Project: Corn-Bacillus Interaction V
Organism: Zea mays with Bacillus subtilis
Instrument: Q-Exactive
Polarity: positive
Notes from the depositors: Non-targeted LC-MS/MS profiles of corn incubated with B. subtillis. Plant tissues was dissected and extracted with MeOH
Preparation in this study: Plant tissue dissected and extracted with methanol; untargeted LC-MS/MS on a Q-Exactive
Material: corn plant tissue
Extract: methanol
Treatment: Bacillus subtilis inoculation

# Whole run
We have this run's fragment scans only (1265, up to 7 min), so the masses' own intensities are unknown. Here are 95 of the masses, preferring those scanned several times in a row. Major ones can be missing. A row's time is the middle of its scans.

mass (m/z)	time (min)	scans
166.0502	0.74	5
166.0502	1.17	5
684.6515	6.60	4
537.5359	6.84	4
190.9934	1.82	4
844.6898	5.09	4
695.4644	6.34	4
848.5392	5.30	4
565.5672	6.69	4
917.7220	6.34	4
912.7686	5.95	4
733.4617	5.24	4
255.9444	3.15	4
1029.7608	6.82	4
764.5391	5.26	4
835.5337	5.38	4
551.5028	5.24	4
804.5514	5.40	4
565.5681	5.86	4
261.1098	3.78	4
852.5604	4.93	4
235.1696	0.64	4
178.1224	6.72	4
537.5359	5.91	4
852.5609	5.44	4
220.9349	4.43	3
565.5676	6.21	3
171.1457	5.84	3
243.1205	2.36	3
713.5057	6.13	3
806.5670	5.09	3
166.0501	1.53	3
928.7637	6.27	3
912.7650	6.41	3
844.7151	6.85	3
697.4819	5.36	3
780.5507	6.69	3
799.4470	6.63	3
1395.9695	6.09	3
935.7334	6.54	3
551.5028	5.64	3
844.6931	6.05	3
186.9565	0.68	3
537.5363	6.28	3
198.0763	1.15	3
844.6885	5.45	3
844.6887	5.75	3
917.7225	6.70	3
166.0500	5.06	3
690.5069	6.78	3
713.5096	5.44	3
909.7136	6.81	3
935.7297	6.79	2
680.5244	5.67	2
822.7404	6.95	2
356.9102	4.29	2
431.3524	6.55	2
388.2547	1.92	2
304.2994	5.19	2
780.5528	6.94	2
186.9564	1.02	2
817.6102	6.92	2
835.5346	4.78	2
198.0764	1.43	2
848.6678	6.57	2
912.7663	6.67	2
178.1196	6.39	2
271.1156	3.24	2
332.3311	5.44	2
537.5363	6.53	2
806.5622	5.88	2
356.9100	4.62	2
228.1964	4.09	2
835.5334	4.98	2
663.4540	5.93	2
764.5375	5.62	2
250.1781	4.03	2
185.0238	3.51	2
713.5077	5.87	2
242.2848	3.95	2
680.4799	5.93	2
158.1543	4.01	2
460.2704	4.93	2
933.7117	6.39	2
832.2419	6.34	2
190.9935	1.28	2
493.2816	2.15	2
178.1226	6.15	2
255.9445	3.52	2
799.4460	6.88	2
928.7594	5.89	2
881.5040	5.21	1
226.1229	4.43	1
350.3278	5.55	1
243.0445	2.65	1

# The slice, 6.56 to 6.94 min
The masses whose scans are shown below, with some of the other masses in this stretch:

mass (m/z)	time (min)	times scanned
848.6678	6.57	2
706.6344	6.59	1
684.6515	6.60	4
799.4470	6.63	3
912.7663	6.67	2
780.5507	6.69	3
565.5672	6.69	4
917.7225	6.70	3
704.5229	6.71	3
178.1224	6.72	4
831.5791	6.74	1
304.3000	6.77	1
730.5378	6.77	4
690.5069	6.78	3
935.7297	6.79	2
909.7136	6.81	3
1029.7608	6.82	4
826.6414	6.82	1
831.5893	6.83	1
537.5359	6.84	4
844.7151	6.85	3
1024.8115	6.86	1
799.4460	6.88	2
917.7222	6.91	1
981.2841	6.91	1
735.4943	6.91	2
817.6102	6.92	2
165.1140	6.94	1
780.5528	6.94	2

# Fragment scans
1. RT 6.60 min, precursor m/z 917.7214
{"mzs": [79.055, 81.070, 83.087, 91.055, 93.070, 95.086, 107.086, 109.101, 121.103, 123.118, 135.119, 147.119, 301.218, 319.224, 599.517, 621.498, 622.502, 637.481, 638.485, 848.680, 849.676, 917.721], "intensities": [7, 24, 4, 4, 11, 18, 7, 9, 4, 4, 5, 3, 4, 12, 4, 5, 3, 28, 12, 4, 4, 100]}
Best ion formula, uncertain: C57H98NaO7+.
Assigned peaks: 79.055: C6H7+; 81.070: C6H9+; 83.087: C6H11+; 91.055: C7H7+; 93.070: C7H9+; 95.086: C7H11+; 107.086: C8H11+; 109.101: C8H13+; 301.218: C20H29O2+; 319.224: C18H32NaO3+; 917.721: C57H98NaO7+ (precursor)

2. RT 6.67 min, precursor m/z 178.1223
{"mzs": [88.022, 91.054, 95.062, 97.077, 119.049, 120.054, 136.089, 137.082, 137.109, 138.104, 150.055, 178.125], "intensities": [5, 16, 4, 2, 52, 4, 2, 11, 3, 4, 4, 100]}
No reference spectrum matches. Tentative formulas, best first: C11H16NO+ 0.34. Neutral losses: C3H9N to 119.049. By mass alone: 91.054 C7H7+.

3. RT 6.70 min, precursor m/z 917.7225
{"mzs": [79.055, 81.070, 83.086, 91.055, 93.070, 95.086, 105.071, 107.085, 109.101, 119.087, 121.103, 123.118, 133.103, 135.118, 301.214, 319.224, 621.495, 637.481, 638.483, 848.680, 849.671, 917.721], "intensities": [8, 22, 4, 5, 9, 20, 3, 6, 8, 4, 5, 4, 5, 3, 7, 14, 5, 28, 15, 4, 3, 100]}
Best ion formula, uncertain: C57H98NaO7+.
Assigned peaks: 79.055: C6H7+; 81.070: C6H9+; 83.086: C6H11+; 91.055: C7H7+; 93.070: C7H9+; 95.086: C7H11+; 107.085: C8H11+; 109.101: C8H13+; 301.214: C18H30NaO2+; 319.224: C18H32NaO3+; 917.721: C57H98NaO7+ (precursor)

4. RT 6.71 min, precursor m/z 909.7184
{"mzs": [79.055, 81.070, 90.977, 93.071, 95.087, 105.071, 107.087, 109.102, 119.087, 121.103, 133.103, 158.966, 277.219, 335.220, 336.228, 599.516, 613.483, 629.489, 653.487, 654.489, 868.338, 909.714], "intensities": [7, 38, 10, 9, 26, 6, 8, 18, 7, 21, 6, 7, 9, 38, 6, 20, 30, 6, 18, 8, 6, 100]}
Best ion formula, uncertain: C57H97O8+.

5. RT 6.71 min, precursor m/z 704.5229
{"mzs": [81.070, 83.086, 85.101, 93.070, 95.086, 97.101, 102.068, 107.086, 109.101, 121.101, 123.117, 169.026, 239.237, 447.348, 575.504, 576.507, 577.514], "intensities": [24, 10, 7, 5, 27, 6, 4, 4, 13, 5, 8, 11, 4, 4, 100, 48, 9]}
C38H75NO8P+; most likely C38H71O8P as [M+NH4]+. No structure assigned. (p = 0.97).
Assigned peaks: 81.070: C6H9+; 83.086: C6H11+; 85.101: C6H13+; 93.070: C7H9+; 95.086: C7H11+; 97.101: C7H13+; 107.086: C8H11+; 109.101: C8H13+; 121.101: C9H13+; 123.117: C9H15+; 169.026: C4H10O5P+; 239.237: C16H31O+; 575.504: C37H67O4+

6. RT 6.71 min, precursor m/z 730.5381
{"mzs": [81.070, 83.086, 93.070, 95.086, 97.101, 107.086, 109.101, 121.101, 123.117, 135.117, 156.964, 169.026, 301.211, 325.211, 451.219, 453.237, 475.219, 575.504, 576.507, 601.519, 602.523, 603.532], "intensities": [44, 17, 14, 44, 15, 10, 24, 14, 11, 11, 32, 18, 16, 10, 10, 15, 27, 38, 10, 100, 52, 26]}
Ion formula C40H77NO8P+; adduct and structure open. This scan alone may not settle the call. (p = 0.94).
Assigned peaks: 81.070: C6H9+; 83.086: C6H11+; 93.070: C7H9+; 95.086: C7H11+; 97.101: C7H13+; 107.086: C8H11+; 109.101: C8H13+; 121.101: C9H13+; 123.117: C9H15+; 135.117: C10H15+; 169.026: C4H10O5P+; 575.504: C37H67O4+; 601.519: C39H69O4+; 603.532: C39H71O4+

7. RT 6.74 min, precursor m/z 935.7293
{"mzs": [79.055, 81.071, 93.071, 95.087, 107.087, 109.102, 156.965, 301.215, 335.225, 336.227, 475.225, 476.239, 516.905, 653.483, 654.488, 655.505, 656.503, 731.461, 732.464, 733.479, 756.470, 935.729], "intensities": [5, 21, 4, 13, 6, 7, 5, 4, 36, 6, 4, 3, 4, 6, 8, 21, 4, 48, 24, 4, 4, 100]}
Ion formula C57H100NaO8+; adduct and structure open. This scan alone may not settle the call.

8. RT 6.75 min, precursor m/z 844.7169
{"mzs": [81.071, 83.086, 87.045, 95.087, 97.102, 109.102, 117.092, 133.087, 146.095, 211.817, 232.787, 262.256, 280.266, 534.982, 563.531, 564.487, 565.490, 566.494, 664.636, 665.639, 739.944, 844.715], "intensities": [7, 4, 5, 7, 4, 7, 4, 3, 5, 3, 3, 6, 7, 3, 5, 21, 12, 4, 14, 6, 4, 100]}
Tentatively the lipid PA O-46:2 (C49H95O7P, [M+NH4]+). (p = 0.53).
Assigned peaks: 81.071: C6H9+; 83.086: C6H11+; 87.045: C4H7O2+; 95.087: C7H11+; 97.102: C7H13+; 109.102: C8H13+; 117.092: C6H13O2+; 844.715: C49H99NO7P+ (precursor)

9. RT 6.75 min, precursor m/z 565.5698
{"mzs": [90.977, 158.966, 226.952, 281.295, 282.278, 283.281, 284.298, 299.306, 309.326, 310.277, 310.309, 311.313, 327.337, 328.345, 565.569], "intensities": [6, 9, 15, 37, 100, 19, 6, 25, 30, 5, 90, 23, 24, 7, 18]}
[M+H]+ of C36H72N2O2; probably N-[2-(hexadecanoylamino)ethyl]octadecanamide, CCCCCCCCCCCCCCCCCC(=O)NCCNC(=O)CCCCCCCCCCCCCCC or a near isomer. (p = 0.73). Class: Fatty Acyls.
Assigned peaks: 281.295: C18H37N2+; 282.278: C18H36NO+; 299.306: C18H39N2O+; 309.326: C20H41N2+; 310.309: C20H40NO+; 327.337: C20H43N2O+; 565.569: C36H73N2O2+ (precursor)

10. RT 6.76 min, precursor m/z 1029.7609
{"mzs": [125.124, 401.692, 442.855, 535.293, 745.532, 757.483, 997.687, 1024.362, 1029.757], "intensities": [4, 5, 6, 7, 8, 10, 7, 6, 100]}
Best ion formula, uncertain: C59H106NaO12+. This ion alone may not settle the call.

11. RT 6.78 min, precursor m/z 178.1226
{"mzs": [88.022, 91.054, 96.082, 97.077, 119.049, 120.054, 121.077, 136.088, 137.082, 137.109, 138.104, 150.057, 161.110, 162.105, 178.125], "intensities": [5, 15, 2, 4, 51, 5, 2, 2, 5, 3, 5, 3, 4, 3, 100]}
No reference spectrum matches. Tentative formulas, best first: C11H16NO+ 0.54. Top candidate: [M+H]+ of C11H15NO. If C11H16NO+: fragment formulas: 119.049 C8H7O+, 96.082 C6H10N+, 91.054 C7H7+. Neutral losses: C3H9N to 119.049.

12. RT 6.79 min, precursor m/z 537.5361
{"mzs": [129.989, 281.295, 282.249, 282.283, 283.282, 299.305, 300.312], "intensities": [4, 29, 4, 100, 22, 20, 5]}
Best ion formula, uncertain: C34H69N2O2+. This scan alone may not settle the call. Much of the strong signal is not assigned to this ion.

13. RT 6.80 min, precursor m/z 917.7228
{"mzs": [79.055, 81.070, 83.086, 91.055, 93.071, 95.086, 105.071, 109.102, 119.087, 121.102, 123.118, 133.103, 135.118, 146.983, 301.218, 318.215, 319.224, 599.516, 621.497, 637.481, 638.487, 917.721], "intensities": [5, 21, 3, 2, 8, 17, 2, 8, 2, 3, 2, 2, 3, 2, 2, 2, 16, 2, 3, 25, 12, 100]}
Best ion formula, uncertain: C57H98NaO7+.
Assigned peaks: 79.055: C6H7+; 81.070: C6H9+; 83.086: C6H11+; 91.055: C7H7+; 93.071: C7H9+; 95.086: C7H11+; 121.102: C9H13+; 301.218: C20H29O2+; 319.224: C18H32NaO3+; 917.721: C57H98NaO7+ (precursor)

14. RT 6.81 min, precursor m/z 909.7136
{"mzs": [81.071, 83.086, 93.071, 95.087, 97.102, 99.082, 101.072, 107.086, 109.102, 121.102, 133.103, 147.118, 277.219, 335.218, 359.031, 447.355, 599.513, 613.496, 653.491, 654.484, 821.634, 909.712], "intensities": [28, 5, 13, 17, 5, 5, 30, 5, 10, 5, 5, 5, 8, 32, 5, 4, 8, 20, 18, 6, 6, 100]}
Best ion formula, uncertain: C57H97O8+. This scan alone may not settle the call.

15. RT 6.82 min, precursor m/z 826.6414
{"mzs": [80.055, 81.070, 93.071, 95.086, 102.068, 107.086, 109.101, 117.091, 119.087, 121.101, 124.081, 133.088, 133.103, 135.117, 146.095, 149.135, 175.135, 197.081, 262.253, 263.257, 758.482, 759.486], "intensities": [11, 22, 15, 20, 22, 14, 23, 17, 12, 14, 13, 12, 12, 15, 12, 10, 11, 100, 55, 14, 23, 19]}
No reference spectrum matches. Formula: undetermined. By mass alone: 135.117 C10H15+, 121.101 C9H13+, 117.091 C6H13O2+, 109.101 C8H13+, 107.086 C8H11+, 95.086 C7H11+, 93.071 C7H9+, 81.070 C6H9+.

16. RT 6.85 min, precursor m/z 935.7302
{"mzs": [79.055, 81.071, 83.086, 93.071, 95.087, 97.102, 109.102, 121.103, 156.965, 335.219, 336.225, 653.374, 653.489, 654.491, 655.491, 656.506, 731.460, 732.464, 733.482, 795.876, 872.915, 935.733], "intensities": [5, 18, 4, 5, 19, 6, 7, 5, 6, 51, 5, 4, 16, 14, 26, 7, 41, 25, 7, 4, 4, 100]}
Ion formula C57H100NaO8+; adduct and structure open. This scan alone may not settle the call.

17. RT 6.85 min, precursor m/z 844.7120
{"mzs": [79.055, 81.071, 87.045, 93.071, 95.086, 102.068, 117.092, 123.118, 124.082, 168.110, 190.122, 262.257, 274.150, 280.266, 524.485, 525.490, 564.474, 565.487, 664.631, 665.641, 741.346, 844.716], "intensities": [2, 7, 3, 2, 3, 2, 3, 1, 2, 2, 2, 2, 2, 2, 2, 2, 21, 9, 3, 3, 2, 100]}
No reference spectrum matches. Formula: undetermined. By mass alone: 123.118 C9H15+, 117.092 C6H13O2+, 95.086 C7H11+, 93.071 C7H9+, 87.045 C4H7O2+, 81.071 C6H9+, 79.055 C6H7+.

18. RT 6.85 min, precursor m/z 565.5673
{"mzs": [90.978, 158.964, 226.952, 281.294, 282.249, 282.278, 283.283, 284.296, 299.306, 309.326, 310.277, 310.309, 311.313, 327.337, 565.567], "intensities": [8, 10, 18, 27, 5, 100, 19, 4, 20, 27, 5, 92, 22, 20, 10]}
[M+H]+ of C36H72N2O2; probably N-[2-(hexadecanoylamino)ethyl]octadecanamide, CCCCCCCCCCCCCCCCCC(=O)NCCNC(=O)CCCCCCCCCCCCCCC or a near isomer. (p = 0.73).
Assigned peaks: 281.294: C18H37N2+; 282.278: C18H36NO+; 284.296: C18H38NO+; 299.306: C18H39N2O+; 309.326: C20H41N2+; 310.309: C20H40NO+; 327.337: C20H43N2O+; 565.567: C36H73N2O2+ (precursor)

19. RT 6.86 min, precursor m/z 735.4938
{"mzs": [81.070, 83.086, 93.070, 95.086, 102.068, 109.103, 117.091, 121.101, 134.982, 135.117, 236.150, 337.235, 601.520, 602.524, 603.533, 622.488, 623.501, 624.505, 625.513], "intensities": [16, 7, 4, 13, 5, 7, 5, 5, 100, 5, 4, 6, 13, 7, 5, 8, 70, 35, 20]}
Best ion formula, uncertain: C40H73NaO8P+. This ion alone may not settle the call. (p = 0.88).
Assigned peaks: 81.070: C6H9+; 83.086: C6H11+; 93.070: C7H9+; 95.086: C7H11+; 117.091: C6H13O2+; 121.101: C9H13+; 134.982: CH5NaO4P+; 135.117: C10H15+; 337.235: C18H34NaO4+; 625.513: C39H70NaO4+

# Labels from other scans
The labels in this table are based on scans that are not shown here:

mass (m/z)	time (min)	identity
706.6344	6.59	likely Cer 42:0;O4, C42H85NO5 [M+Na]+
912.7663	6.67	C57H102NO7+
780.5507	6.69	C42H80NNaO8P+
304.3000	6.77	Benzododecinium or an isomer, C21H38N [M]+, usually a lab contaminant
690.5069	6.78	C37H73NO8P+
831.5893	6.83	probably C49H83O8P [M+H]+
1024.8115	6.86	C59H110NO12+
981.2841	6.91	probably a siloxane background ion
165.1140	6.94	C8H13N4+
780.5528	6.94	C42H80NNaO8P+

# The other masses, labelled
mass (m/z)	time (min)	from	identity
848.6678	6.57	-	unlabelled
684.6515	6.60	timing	probably [M+H]+ of the molecule that gives 706.6344 (likely Cer 42:0;O4)
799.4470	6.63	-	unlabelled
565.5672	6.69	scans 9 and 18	likely N-[2-(hexadecanoylamino)ethyl]octadecanamide or an isomer, C36H72N2O2 [M+H]+, usually a lab contaminant
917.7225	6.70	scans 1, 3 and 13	tentatively C57H98NaO7+
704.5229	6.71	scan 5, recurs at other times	probably C38H71O8P [M+NH4]+ (perhaps background, or a peak's tail)
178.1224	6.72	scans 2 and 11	unlabelled
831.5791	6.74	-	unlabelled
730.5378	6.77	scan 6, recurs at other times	probably C40H77NO8P+ (perhaps background, or a peak's tail)
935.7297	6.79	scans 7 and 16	probably C57H100NaO8+
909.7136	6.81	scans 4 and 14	tentatively C57H97O8+
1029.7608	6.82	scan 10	tentatively C59H106NaO12+
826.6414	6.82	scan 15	unlabelled
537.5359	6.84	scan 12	tentatively C34H69N2O2+ (the spectrum may be mixed)
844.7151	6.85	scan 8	tentatively PA O-46:2, C49H95O7P [M+NH4]+
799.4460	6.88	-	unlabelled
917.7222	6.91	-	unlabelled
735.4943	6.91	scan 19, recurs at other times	tentatively C40H73NaO8P+ (perhaps background, or a peak's tail)
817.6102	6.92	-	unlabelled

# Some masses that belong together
- At 6.59 min, 2 masses probably come from one molecule, likely Cer 42:0;O4 (C42H85NO5): 706.6344 [M+Na]+ and 684.6515 [M+H]+.